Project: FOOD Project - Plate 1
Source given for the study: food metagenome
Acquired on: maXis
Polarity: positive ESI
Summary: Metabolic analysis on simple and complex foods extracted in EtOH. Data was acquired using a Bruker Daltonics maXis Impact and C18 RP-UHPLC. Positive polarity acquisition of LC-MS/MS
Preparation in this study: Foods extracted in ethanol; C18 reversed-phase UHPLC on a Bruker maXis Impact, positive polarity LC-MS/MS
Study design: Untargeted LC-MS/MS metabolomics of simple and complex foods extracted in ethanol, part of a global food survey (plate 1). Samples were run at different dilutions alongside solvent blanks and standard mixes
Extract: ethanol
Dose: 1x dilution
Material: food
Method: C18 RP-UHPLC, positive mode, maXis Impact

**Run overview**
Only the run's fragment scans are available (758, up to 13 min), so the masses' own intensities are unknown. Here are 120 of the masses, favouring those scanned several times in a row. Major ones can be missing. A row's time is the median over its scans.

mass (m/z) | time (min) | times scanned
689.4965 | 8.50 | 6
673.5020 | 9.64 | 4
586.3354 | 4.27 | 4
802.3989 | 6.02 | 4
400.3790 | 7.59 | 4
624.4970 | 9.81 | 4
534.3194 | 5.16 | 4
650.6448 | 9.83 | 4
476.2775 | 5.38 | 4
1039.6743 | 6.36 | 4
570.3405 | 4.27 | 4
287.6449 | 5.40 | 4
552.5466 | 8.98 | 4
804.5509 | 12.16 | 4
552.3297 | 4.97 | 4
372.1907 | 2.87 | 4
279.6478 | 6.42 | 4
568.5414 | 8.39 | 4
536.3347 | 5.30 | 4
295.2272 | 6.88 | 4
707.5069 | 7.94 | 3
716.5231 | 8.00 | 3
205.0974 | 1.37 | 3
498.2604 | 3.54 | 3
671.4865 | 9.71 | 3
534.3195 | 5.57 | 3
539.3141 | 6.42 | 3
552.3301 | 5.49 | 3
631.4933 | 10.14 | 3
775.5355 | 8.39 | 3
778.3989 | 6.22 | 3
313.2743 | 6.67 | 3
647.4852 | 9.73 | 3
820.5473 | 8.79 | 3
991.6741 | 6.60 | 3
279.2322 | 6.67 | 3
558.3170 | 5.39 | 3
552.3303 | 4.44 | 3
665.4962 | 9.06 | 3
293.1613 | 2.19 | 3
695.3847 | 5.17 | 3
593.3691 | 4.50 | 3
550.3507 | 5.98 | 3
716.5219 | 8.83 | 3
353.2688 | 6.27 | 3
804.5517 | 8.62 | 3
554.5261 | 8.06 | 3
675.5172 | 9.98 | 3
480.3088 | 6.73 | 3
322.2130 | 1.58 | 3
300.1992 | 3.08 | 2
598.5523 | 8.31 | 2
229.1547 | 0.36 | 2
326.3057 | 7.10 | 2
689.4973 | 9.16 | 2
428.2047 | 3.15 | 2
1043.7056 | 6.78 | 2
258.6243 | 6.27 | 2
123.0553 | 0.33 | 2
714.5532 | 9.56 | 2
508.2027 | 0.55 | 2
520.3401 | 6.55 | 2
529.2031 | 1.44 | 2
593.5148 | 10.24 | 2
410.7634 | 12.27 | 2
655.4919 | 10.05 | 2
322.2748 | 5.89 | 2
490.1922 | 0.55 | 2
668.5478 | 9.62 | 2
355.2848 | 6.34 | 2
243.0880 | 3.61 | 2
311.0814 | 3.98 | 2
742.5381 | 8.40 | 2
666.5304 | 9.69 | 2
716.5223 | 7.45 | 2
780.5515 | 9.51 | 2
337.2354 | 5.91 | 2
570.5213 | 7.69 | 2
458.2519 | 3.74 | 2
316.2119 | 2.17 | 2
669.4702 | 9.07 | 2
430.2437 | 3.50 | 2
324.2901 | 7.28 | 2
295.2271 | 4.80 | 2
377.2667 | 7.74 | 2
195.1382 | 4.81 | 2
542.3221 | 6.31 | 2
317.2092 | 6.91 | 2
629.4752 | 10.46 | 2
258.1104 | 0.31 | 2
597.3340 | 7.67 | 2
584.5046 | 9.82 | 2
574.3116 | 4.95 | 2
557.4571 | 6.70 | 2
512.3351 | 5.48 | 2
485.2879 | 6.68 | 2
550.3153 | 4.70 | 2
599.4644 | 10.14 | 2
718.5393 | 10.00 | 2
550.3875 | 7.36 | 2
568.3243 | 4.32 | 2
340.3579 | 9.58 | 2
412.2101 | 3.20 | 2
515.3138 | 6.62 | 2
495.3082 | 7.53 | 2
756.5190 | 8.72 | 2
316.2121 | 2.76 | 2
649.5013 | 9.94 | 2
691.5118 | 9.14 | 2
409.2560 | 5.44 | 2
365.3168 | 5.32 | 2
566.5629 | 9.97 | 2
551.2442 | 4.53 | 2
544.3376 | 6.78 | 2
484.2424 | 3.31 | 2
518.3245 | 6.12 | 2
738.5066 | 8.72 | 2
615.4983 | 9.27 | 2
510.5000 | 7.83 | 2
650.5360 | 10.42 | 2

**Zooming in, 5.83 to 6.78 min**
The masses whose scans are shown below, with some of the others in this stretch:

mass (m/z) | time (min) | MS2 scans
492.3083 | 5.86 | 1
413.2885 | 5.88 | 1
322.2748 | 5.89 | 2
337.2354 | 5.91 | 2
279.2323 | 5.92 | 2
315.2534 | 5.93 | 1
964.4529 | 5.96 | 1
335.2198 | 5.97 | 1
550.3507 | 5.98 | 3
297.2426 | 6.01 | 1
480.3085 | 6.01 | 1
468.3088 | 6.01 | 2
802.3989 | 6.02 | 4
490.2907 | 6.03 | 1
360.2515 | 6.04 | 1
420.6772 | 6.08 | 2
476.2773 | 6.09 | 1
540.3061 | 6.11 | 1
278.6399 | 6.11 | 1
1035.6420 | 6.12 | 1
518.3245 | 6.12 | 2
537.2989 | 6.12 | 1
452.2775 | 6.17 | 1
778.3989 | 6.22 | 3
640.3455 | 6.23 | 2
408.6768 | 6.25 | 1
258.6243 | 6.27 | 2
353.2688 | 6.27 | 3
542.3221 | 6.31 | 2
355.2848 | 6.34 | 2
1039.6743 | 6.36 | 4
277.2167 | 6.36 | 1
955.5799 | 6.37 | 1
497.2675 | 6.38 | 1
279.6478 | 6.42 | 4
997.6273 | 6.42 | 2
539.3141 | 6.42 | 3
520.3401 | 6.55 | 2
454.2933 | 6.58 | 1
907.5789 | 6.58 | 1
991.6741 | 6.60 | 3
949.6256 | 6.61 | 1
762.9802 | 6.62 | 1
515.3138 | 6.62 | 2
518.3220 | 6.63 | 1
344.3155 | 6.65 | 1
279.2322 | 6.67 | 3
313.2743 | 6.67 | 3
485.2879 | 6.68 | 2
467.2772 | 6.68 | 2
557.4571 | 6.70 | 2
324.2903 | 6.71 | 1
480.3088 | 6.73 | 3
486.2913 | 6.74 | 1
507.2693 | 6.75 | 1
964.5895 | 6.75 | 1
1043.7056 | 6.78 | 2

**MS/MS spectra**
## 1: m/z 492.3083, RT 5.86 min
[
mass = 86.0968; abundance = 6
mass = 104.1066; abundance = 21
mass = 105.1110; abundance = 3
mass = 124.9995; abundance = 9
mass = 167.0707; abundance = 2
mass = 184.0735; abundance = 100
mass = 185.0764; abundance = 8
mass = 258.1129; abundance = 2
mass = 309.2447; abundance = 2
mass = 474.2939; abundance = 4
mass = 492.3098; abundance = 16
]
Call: Level 3: LPC 16:2 | C24H46NO7P | [M+H]+.
Peak formulas, by exact mass:
- 86.0968 C5H12N+
- 104.1066 C5H14NO+
- 124.9995 C2H6O4P+
- 492.3098 C24H47NO7P+ (precursor)

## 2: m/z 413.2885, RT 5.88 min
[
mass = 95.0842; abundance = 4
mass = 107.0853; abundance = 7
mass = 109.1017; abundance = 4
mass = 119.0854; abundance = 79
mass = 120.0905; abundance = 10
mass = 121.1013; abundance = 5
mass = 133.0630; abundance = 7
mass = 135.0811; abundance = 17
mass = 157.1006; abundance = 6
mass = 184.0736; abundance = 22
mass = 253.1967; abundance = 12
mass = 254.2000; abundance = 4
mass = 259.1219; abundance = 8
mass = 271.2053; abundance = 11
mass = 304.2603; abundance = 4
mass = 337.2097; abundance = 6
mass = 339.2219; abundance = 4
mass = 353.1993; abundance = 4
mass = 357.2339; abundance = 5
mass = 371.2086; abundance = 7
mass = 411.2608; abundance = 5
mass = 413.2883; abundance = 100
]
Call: By mass alone: 157.1006 C12H13+, 135.0811 C9H11O+, 121.1013 C9H13+, 119.0854 C9H11+, 109.1017 C8H13+, 107.0853 C8H11+.

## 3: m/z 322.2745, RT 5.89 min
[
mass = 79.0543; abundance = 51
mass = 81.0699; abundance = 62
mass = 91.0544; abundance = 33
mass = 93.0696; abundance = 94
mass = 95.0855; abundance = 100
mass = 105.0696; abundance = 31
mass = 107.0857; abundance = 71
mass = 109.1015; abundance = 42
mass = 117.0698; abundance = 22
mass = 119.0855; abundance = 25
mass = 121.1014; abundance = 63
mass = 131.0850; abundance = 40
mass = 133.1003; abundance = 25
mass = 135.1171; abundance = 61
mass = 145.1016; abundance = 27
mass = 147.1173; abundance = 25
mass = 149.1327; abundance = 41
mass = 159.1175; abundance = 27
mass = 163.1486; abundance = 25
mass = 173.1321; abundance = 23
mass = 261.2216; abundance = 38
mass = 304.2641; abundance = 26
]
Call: Tentatively the lipid NAE 18:3 (C20H35NO2, [M+H]+). Estimated probability 0.57.
Peak formulas, by exact mass:
- 79.0543 C6H7+
- 81.0699 C6H9+
- 91.0544 C7H7+
- 93.0696 C7H9+
- 95.0855 C7H11+
- 105.0696 C8H9+
- 107.0857 C8H11+
- 109.1015 C8H13+
- 117.0698 C9H9+
- 119.0855 C9H11+
- 121.1014 C9H13+
- 131.0850 C10H11+
- 133.1003 C10H13+
- 135.1171 C10H15+
- 145.1016 C11H13+
- 147.1173 C11H15+
- 149.1327 C11H17+
- 159.1175 C12H15+
- 163.1486 C12H19+
- 173.1321 C13H17+
- 261.2216 C18H29O+
- 304.2641 C20H34NO+

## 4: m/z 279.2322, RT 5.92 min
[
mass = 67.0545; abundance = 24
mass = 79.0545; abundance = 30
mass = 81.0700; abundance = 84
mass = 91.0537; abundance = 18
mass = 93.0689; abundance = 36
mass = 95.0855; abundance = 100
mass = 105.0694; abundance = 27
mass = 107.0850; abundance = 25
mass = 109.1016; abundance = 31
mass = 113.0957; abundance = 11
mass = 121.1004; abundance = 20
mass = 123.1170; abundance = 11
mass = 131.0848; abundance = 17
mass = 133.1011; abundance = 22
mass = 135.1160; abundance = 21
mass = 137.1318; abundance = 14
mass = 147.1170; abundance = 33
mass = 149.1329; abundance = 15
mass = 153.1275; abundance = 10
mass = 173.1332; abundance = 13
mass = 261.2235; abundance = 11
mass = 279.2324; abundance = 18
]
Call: Ion formula C18H31O2+; adduct and structure open. Estimated probability 1.00. Class: Fatty Acyls.
Peak formulas, by exact mass:
- 67.0545 C5H7+
- 79.0545 C6H7+
- 81.0700 C6H9+
- 91.0537 C7H7+
- 95.0855 C7H11+
- 105.0694 C8H9+
- 107.0850 C8H11+
- 109.1016 C8H13+
- 113.0957 C7H13O+
- 121.1004 C9H13+
- 123.1170 C9H15+
- 131.0848 C10H11+
- 133.1011 C10H13+
- 135.1160 C10H15+
- 137.1318 C10H17+
- 147.1170 C11H15+
- 149.1329 C11H17+
- 153.1275 C10H17O+
- 279.2324 C18H31O2+ (precursor)

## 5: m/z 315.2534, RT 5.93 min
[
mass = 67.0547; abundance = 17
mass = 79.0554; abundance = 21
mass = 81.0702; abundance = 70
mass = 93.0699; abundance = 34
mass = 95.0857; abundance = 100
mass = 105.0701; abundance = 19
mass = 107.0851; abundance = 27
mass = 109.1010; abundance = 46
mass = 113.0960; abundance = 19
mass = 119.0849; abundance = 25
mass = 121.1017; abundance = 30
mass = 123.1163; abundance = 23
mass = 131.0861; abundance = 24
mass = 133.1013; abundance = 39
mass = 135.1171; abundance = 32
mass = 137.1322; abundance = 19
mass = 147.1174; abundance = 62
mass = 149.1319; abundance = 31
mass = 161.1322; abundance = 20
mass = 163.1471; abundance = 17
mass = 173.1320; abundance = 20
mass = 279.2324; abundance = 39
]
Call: Ion C18H35O4+, likely [M+H]+ of C18H34O4; structure open. Estimated probability 0.86.
Peak formulas, by exact mass:
- 67.0547 C5H7+
- 81.0702 C6H9+
- 93.0699 C7H9+
- 95.0857 C7H11+
- 105.0701 C8H9+
- 107.0851 C8H11+
- 109.1010 C8H13+
- 113.0960 C7H13O+
- 119.0849 C9H11+
- 121.1017 C9H13+
- 123.1163 C9H15+
- 131.0861 C10H11+
- 133.1013 C10H13+
- 135.1171 C10H15+
- 137.1322 C10H17+
- 147.1174 C11H15+
- 149.1319 C11H17+
- 161.1322 C12H17+
- 173.1320 C13H17+
- 279.2324 C18H31O2+
Ranked candidates for C18H34O4 [M+H]+:
- 18-hydroxy-(9,10)-epoxy-octadecanoate, O=C(O)CCCCCCCC1OC1CCCCCCCCO (0.11)
- not listed (0.89)

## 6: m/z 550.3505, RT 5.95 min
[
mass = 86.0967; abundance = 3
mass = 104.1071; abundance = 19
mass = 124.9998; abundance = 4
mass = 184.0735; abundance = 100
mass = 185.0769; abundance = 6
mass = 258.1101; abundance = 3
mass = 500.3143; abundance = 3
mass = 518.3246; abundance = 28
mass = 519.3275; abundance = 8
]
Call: Probably PC 19:1, C27H52NO8P, as [M+H]+. Estimated probability 0.74.
Peak formulas, by exact mass:
- 104.1071 C5H14NO+
- 518.3246 C26H49NO7P+

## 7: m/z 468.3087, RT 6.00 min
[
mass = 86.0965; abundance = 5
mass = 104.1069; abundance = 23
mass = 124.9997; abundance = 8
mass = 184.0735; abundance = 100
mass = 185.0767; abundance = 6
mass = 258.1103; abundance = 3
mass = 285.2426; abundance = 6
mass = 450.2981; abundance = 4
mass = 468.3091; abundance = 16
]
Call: LPC 14:0, C22H46NO7P, [M+H]+; lysophosphatidylcholine by its class-specific fragments. Branching and the place of the chain on the backbone are not determined.
Peak formulas, by exact mass:
- 86.0965 C5H12N+
- 104.1069 C5H14NO+
- 124.9997 C2H6O4P+
- 285.2426 C17H33O3+
- 468.3091 C22H47NO7P+ (precursor)

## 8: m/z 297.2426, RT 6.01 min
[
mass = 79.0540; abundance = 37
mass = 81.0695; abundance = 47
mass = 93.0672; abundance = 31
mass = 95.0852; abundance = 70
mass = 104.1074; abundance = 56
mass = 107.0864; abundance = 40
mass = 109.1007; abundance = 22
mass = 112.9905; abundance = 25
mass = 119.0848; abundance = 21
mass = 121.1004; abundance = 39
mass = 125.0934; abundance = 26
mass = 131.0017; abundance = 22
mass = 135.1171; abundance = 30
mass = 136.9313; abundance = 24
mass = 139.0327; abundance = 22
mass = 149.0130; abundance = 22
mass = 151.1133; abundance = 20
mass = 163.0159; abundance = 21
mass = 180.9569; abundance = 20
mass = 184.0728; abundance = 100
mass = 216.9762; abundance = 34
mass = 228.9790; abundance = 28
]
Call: By mass alone: 135.1171 C10H15+, 109.1007 C8H13+, 104.1074 C5H14NO+, 95.0852 C7H11+, 81.0695 C6H9+, 79.0540 C6H7+.

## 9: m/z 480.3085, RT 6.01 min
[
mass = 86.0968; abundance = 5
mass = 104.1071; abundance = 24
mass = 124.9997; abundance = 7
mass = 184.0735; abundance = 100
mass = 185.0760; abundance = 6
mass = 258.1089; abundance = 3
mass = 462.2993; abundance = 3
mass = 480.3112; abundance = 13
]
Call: Level 3: LPC 15:1 | C23H46NO7P | [M+H]+. Double-bond position and branching are not determined.
Peak formulas, by exact mass:
- 86.0968 C5H12N+
- 104.1071 C5H14NO+
- 124.9997 C2H6O4P+
- 480.3112 C23H47NO7P+ (precursor)

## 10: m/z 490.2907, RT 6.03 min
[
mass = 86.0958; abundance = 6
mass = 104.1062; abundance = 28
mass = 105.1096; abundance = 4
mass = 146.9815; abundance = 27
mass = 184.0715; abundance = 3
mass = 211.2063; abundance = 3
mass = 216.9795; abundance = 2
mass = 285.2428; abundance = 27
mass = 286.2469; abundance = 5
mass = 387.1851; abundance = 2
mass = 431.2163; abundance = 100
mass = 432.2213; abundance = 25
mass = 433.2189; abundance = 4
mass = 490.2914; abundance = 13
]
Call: Appears at about the same time as scan 7, and the two masses fit one molecule, C22H46NO7P, as [M+H]+ there and [M+Na]+ here. Tentatively the lipid LPC 14:0 (C22H46NO7P, [M+Na]+). Estimated probability 0.69.
Peak formulas, by exact mass:
- 86.0958 C5H12N+
- 104.1062 C5H14NO+
- 146.9815 C2H5NaO4P+
- 285.2428 C17H33O3+
- 431.2163 C19H37NaO7P+
- 490.2914 C22H46NNaO7P+ (precursor)

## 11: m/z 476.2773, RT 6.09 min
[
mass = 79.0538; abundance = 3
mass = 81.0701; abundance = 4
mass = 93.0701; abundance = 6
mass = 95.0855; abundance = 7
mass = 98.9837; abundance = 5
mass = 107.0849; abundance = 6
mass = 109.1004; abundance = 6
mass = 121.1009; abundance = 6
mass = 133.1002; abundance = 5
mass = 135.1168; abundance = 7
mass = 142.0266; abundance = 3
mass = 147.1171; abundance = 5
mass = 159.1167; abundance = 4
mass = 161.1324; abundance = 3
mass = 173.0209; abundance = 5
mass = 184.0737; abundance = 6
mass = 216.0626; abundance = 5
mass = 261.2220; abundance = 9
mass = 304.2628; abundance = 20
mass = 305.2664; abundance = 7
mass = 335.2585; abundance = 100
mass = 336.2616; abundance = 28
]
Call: Ion formula C23H43NO7P+; adduct and structure open. Estimated probability 1.00. Class: Glycerophospholipids.
Peak formulas, by exact mass:
- 81.0701 C6H9+
- 93.0701 C7H9+
- 95.0855 C7H11+
- 98.9837 H4O4P+
- 107.0849 C8H11+
- 109.1004 C8H13+
- 121.1009 C9H13+
- 135.1168 C10H15+
- 147.1171 C11H15+
- 173.0209 C3H10O6P+
- 216.0626 C5H15NO6P+
- 261.2220 C18H29O+
- 304.2628 C20H34NO+
- 335.2585 C21H35O3+

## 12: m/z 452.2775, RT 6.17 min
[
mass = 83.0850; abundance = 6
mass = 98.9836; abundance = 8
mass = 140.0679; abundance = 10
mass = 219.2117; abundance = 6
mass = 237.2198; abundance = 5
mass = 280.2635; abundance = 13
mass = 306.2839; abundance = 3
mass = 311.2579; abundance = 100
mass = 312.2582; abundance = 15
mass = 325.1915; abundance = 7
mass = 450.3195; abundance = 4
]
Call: Level 3: LPE 16:1 | C21H42NO7P | [M+H]+.
Peak formulas, by exact mass:
- 83.0850 C6H11+
- 98.9836 H4O4P+
- 219.2117 C16H27+
- 280.2635 C18H34NO+
- 311.2579 C19H35O3+

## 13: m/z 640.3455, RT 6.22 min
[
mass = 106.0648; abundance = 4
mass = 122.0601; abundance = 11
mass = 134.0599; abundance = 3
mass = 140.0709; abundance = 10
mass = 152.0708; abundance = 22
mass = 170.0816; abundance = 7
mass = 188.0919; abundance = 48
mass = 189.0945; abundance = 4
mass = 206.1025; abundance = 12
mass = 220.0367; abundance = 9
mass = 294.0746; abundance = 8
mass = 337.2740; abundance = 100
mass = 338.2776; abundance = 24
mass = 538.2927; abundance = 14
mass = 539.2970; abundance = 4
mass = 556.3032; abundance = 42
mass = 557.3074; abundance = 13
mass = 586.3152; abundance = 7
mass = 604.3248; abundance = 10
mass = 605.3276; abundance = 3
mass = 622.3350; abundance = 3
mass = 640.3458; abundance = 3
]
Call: Ion C29H55NO12P+, likely [M+H]+ of C29H54NO12P; structure open. Estimated probability 0.98. Class: Glycerophospholipids.
Peak formulas, by exact mass:
- 122.0601 C7H8NO+
- 140.0709 C7H10NO2+
- 152.0708 C8H10NO2+
- 170.0816 C8H12NO3+
- 188.0919 C8H14NO4+
- 206.1025 C8H16NO5+
- 220.0367 C7H11NO5P+
- 294.0746 C10H17NO7P+
- 337.2740 C21H37O3+
- 538.2927 C28H45NO7P+
- 556.3032 C28H47NO8P+
- 586.3152 C29H49NO9P+
- 604.3248 C29H51NO10P+
- 640.3458 C29H55NO12P+ (precursor)
Ranked candidates for C29H54NO12P [M+H]+:
- CCCCCC=CCC=CCCCCCCCC(=O)OCC(O)COP(=O)(O)OCCNCC1(O)OCC(O)C(O)C1O (0.44)
- CCCCCC=CCC=CCCCCCCCC(=O)OC(CO)COP(=O)(O)OCCNCC1(O)OCC(O)C(O)C1O (0.27)
- Hexosyl LPE 18:2, CCCCCC=CCC=CCCCCCCCC(=O)OC(CO)COP(=O)(O)OCCNC1OC(CO)C(O)C(O)C1O (0.06)
- not listed (0.23)

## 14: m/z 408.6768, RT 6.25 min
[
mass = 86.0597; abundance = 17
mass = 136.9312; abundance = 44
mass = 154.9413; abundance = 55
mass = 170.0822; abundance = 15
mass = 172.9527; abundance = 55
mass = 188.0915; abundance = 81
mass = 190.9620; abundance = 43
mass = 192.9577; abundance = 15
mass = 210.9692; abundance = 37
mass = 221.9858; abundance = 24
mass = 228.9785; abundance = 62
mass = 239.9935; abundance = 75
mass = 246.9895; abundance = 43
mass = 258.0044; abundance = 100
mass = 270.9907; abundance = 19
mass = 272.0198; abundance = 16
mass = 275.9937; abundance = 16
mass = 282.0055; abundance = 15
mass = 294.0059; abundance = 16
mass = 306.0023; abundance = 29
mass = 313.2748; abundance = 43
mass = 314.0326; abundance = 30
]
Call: By mass alone: 86.0597 C4H8NO+.

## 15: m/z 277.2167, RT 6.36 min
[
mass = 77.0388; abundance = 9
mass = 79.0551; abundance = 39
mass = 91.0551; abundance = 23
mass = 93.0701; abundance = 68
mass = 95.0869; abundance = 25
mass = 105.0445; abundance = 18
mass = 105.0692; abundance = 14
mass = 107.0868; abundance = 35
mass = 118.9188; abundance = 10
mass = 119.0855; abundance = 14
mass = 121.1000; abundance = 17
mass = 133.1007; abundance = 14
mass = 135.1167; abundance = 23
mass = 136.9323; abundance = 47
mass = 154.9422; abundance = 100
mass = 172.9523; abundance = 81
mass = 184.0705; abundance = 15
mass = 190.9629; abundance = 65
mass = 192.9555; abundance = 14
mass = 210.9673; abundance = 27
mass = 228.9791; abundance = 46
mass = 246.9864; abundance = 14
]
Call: Ion formula C18H29O2+; adduct and structure open. Some main peaks are unassigned, so the spectrum may be mixed.

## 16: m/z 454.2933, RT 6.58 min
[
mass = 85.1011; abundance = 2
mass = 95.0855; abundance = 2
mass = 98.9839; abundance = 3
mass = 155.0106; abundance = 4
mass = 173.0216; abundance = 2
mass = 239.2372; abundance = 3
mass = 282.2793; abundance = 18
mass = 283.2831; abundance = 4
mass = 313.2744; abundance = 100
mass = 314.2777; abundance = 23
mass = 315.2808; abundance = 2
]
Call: Level 3: LPE 16:0 | C21H44NO7P | [M+H]+. Branching and the place of the chain on the backbone are not determined.
Peak formulas, by exact mass:
- 155.0106 C3H8O5P+
- 282.2793 C18H36NO+
- 313.2744 C19H37O3+

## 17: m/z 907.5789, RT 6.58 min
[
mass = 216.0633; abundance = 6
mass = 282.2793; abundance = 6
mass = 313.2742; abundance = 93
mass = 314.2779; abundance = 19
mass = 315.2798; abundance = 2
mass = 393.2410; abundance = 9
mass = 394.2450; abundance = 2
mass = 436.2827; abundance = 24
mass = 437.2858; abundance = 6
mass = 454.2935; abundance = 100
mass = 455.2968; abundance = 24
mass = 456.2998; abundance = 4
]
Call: Comes out with scan 16, and together they fit one molecule, C21H44NO7P, as [M+H]+ there and [2M+H]+ here. That would make the ion C42H89N2O14P2+.
Peak formulas, by exact mass:
- 216.0633 C5H15NO6P+
- 282.2793 C18H36NO+
- 313.2742 C19H37O3+
- 393.2410 C19H38O6P+
- 436.2827 C21H43NO6P+
- 454.2935 C21H45NO7P+

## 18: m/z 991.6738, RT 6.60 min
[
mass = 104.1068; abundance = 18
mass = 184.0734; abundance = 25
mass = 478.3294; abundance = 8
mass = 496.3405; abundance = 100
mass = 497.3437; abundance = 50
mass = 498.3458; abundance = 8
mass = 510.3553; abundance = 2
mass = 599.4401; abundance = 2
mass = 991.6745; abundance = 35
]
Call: Ion formula C48H101N2O14P2+; adduct and structure open. Estimated probability 0.98. Class: Glycerophospholipids.
Peak formulas, by exact mass:
- 104.1068 C5H14NO+
- 478.3294 C24H49NO6P+
- 991.6745 C48H101N2O14P2+ (precursor)

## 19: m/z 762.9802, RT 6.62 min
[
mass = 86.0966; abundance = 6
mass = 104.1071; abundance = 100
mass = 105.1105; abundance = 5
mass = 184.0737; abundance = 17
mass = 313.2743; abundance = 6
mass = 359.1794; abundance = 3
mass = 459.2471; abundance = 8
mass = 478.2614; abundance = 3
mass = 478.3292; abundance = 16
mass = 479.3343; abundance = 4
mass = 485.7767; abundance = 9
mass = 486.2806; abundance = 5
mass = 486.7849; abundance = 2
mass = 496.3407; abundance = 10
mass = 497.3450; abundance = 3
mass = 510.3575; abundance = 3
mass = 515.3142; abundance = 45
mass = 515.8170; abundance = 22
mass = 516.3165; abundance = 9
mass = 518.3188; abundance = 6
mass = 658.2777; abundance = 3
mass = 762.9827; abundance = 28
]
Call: By mass alone: 104.1071 C5H14NO+, 86.0966 C5H12N+.

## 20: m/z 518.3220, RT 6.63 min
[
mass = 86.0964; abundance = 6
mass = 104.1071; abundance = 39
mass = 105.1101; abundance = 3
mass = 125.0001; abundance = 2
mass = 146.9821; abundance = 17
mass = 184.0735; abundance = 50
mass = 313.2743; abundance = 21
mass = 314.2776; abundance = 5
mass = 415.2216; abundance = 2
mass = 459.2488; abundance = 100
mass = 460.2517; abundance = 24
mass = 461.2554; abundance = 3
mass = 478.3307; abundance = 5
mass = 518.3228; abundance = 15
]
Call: Tentative: LPC 16:0 (C24H50NO7P, [M+Na]+). Compound class: lysophosphatidylcholine.
Peak formulas, by exact mass:
- 86.0964 C5H12N+
- 104.1071 C5H14NO+
- 146.9821 C2H5NaO4P+
- 313.2743 C19H37O3+
- 415.2216 C19H37NaO6P+
- 459.2488 C21H41NaO7P+

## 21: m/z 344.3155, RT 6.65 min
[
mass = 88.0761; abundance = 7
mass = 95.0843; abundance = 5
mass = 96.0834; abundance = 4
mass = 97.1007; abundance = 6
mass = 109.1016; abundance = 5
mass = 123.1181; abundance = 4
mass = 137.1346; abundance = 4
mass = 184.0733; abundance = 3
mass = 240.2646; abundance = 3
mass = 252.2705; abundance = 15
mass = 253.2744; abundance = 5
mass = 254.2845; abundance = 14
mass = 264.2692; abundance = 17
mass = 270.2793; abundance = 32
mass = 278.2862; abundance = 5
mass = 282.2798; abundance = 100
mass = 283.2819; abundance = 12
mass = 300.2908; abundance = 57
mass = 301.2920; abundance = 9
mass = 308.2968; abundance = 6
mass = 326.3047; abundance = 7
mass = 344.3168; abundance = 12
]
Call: Ion C20H42NO3+, likely [M+H]+ of C20H41NO3; structure open. Estimated probability 0.76.
Peak formulas, by exact mass:
- 88.0761 C4H10NO+
- 97.1007 C7H13+
- 109.1016 C8H13+
- 254.2845 C17H36N+
- 264.2692 C18H34N+
- 270.2793 C17H36NO+
- 282.2798 C18H36NO+
- 300.2908 C18H38NO2+
- 326.3047 C20H40NO2+
- 344.3168 C20H42NO3+ (precursor)

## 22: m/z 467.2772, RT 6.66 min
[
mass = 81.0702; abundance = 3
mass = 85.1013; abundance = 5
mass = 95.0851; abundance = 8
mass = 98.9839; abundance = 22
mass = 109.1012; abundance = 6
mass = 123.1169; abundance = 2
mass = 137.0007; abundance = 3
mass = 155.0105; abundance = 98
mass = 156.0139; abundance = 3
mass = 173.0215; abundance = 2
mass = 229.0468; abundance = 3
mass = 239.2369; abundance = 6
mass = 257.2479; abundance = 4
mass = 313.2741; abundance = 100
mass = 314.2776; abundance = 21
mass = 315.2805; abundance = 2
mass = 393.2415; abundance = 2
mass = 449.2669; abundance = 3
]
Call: Ion formula C22H44O8P+; adduct and structure open. Estimated probability 0.95. Class: Glycerophospholipids.
Peak formulas, by exact mass:
- 85.1013 C6H13+
- 95.0851 C7H11+
- 98.9839 H4O4P+
- 109.1012 C8H13+
- 155.0105 C3H8O5P+
- 239.2369 C16H31O+
- 313.2741 C19H37O3+

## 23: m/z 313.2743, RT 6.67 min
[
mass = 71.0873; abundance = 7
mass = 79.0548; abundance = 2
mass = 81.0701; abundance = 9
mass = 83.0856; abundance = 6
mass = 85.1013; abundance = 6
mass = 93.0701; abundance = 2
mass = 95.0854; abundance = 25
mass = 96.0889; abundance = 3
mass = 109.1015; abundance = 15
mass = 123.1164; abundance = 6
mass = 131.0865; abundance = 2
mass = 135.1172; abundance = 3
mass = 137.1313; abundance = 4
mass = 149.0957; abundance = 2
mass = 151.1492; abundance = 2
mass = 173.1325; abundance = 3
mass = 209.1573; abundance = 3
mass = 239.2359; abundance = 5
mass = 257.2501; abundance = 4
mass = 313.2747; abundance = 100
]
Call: Probably MG 16:0, C19H38O4, as [M+H-H2O]+. Estimated probability 0.76.
Peak formulas, by exact mass:
- 79.0548 C6H7+
- 81.0701 C6H9+
- 83.0856 C6H11+
- 85.1013 C6H13+
- 93.0701 C7H9+
- 95.0854 C7H11+
- 109.1015 C8H13+
- 123.1164 C9H15+
- 131.0865 C10H11+
- 135.1172 C10H15+
- 149.0957 C10H13O+
- 313.2747 C19H37O3+ (precursor)

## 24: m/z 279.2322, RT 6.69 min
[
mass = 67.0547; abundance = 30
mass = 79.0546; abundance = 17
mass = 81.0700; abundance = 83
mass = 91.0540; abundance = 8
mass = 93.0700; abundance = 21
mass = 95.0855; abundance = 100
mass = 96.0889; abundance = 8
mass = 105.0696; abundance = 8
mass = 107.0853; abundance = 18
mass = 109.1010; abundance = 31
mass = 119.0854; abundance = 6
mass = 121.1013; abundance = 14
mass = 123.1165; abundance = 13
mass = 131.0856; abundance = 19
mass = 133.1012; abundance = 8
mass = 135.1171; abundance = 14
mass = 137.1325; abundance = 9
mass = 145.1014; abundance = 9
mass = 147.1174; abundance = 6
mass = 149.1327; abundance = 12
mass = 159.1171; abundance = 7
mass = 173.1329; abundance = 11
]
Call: [M+H]+ of FA 18:3, C18H30O2; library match, given at the level the spectrum supports. The chain is known only by its carbons and double bonds. Compound class: fatty acid.
Peak formulas, by exact mass:
- 67.0547 C5H7+
- 79.0546 C6H7+
- 81.0700 C6H9+
- 91.0540 C7H7+
- 93.0700 C7H9+
- 95.0855 C7H11+
- 105.0696 C8H9+
- 107.0853 C8H11+
- 109.1010 C8H13+
- 119.0854 C9H11+
- 121.1013 C9H13+
- 123.1165 C9H15+
- 131.0856 C10H11+
- 133.1012 C10H13+
- 135.1171 C10H15+
- 137.1325 C10H17+
- 145.1014 C11H13+
- 147.1174 C11H15+
- 149.1327 C11H17+

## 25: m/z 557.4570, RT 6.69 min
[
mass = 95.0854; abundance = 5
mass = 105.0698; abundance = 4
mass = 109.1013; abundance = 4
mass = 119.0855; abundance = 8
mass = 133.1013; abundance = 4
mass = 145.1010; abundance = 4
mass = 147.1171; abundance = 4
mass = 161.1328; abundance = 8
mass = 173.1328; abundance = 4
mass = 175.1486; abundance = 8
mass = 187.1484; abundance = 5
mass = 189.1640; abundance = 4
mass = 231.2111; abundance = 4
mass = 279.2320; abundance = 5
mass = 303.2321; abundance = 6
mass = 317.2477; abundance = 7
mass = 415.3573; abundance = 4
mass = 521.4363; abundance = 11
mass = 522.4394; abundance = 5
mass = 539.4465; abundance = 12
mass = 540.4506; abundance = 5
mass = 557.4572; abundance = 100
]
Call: Appears at about the same time as scan 24, and the two masses fit one molecule, C18H30O2, as [M+H]+ there and [2M+H]+ here. That would make the ion C36H61O4+.
Peak formulas, by exact mass:
- 95.0854 C7H11+
- 105.0698 C8H9+
- 109.1013 C8H13+
- 119.0855 C9H11+
- 133.1013 C10H13+
- 145.1010 C11H13+
- 147.1171 C11H15+
- 161.1328 C12H17+
- 173.1328 C13H17+
- 175.1486 C13H19+
- 187.1484 C14H19+
- 189.1640 C14H21+
- 231.2111 C17H27+
- 279.2320 C18H31O2+
- 303.2321 C20H31O2+
- 317.2477 C21H33O2+
- 415.3573 C28H47O2+
- 521.4363 C36H57O2+
- 539.4465 C36H59O3+
- 557.4572 C36H61O4+ (precursor)

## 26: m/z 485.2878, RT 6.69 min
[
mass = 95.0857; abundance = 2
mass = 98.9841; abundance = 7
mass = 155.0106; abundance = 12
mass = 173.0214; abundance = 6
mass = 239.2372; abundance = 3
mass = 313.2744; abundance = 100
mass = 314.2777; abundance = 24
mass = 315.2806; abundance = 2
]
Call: C22H45O9P, seen as [M+H]+: LPG 16:0. Class: lysophosphatidylglycerol.
Peak formulas, by exact mass:
- 155.0106 C3H8O5P+
- 173.0214 C3H10O6P+
- 239.2372 C16H31O+
- 313.2744 C19H37O3+

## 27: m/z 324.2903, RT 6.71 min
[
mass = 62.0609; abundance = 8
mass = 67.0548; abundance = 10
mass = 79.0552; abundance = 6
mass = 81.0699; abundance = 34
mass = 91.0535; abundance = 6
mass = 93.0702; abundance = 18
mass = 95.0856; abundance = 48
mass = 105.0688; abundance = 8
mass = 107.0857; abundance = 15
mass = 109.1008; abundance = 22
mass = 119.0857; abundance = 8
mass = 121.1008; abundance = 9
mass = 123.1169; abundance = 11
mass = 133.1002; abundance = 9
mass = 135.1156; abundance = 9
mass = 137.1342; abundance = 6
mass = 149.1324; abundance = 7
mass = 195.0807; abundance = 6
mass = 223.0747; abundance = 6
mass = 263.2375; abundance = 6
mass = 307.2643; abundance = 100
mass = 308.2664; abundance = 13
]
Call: Ion formula C20H38NO2+; adduct and structure open. Estimated probability 1.00.
Peak formulas, by exact mass:
- 62.0609 C2H8NO+
- 67.0548 C5H7+
- 79.0552 C6H7+
- 81.0699 C6H9+
- 91.0535 C7H7+
- 93.0702 C7H9+
- 95.0856 C7H11+
- 107.0857 C8H11+
- 109.1008 C8H13+
- 119.0857 C9H11+
- 121.1008 C9H13+
- 123.1169 C9H15+
- 149.1324 C11H17+
- 263.2375 C18H31O+
- 307.2643 C20H35O2+

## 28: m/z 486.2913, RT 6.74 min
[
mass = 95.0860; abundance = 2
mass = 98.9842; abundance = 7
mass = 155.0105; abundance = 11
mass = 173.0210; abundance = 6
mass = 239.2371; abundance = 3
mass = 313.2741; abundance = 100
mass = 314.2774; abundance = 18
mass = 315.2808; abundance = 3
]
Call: Tentatively the lipid LPG 16:0 (C22H45O9P, [M+H]+). What was isolated is the M+1 isotope of that ion. Estimated probability 0.58.

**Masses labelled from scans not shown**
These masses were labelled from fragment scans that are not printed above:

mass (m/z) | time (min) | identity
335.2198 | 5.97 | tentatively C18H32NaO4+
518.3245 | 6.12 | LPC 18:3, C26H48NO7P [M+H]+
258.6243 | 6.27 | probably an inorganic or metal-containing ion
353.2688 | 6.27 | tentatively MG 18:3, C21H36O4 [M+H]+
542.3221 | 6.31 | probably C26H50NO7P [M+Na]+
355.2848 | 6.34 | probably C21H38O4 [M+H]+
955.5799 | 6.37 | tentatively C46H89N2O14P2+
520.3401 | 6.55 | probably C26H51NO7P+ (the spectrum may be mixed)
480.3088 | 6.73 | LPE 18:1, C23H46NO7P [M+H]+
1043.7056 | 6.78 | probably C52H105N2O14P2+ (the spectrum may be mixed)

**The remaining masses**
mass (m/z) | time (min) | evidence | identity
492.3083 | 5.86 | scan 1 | LPC 16:2, C24H46NO7P [M+H]+
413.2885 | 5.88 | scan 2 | unknown
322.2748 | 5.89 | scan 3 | tentatively NAE 18:3, C20H35NO2 [M+H]+
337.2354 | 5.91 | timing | probably [M+Na]+ of the molecule that gives 315.2534 (C18H34O4)
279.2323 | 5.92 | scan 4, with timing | probably [M+H-2H2O]+ of the molecule that gives 315.2534 (C18H34O4)
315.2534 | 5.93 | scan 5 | probably C18H34O4 [M+H]+
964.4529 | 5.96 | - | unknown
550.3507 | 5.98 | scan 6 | likely PC 19:1, C27H52NO8P [M+H]+
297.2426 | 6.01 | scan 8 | unknown
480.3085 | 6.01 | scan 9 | LPC 15:1, C23H46NO7P [M+H]+
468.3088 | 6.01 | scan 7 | LPC 14:0, C22H46NO7P [M+H]+
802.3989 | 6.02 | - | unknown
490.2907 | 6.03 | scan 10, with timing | probably [M+Na]+ of the molecule that gives 468.3088 (LPC 14:0)
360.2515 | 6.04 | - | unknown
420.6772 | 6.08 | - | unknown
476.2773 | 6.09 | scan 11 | C23H43NO7P+
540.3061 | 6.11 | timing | probably [M+Na]+ of the molecule that gives 518.3245 (LPC 18:3)
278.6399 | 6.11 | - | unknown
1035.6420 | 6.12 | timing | probably [2M+H]+ of the molecule that gives 518.3245 (LPC 18:3)
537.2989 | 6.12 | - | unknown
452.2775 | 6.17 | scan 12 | LPE 16:1, C21H42NO7P [M+H]+
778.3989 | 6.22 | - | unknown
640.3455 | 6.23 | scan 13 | probably C29H54NO12P [M+H]+
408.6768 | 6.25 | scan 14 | unknown
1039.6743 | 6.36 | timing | probably [2M+H]+ of the molecule that gives 542.3221 (C26H50NO7P)
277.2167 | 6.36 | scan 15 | probably C18H29O2+ (the spectrum may be mixed)
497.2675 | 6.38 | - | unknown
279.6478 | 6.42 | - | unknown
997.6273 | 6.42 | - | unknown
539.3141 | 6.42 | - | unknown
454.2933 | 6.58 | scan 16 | LPE 16:0, C21H44NO7P [M+H]+
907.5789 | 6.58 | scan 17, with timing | probably [2M+H]+ of the molecule that gives 454.2933 (LPE 16:0)
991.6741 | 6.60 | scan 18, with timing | probably [2M+H]+ of the molecule that gives 518.3220 (tentatively LPC 16:0 or an isomer)
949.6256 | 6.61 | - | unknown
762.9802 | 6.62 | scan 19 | unknown
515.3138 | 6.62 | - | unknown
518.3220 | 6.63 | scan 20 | tentatively LPC 16:0 or an isomer, C24H50NO7P [M+Na]+
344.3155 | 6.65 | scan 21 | probably C20H41NO3 [M+H]+
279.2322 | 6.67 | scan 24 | putatively FA 18:3, C18H30O2 [M+H]+
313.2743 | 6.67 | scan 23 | likely MG 16:0, C19H38O4 [M+H-H2O]+
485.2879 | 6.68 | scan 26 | putatively LPG 16:0, C22H45O9P [M+H]+
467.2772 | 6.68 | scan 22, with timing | probably [M+H-H2O]+ of the molecule that gives 485.2879 (putatively LPG 16:0)
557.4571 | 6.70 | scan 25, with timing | probably [2M+H]+ of the molecule that gives 279.2322 (putatively FA 18:3)
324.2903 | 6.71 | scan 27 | C20H38NO2+
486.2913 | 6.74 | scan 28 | perhaps an isotope peak of C22H46O9P+
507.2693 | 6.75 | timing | probably [M+Na]+ of the molecule that gives 485.2879 (putatively LPG 16:0)
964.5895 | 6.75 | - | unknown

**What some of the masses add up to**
- At 5.93 min, 3 masses probably come from one molecule, C18H34O4: 315.2534 [M+H]+, 337.2354 [M+Na]+ and 279.2323 [M+H-2H2O]+.
- At 6.01 min, 2 masses probably come from one molecule, LPC 14:0 (C22H46NO7P): 468.3088 [M+H]+ and 490.2907 [M+Na]+.
- At 6.12 min, 3 masses probably come from one molecule, LPC 18:3 (C26H48NO7P): 518.3245 [M+H]+, 540.3061 [M+Na]+ and 1035.6420 [2M+H]+.
- At 6.31 min, 2 masses probably come from one molecule, C26H50NO7P: 542.3221 [M+Na]+ and 1039.6743 [2M+H]+.
- At 6.58 min, 2 masses probably come from one molecule, LPE 16:0 (C21H44NO7P): 454.2933 [M+H]+ and 907.5789 [2M+H]+.
- At 6.63 min, 2 masses probably come from one molecule, tentatively LPC 16:0 or an isomer (C24H50NO7P): 518.3220 [M+Na]+ and 991.6741 [2M+H]+.
- At 6.67 min, 2 masses probably come from one molecule, putatively FA 18:3 (C18H30O2): 279.2322 [M+H]+ and 557.4571 [2M+H]+.
- At 6.68 min, 3 masses probably come from one molecule, putatively LPG 16:0 (C22H45O9P): 485.2879 [M+H]+, 507.2693 [M+Na]+ and 467.2772 [M+H-H2O]+.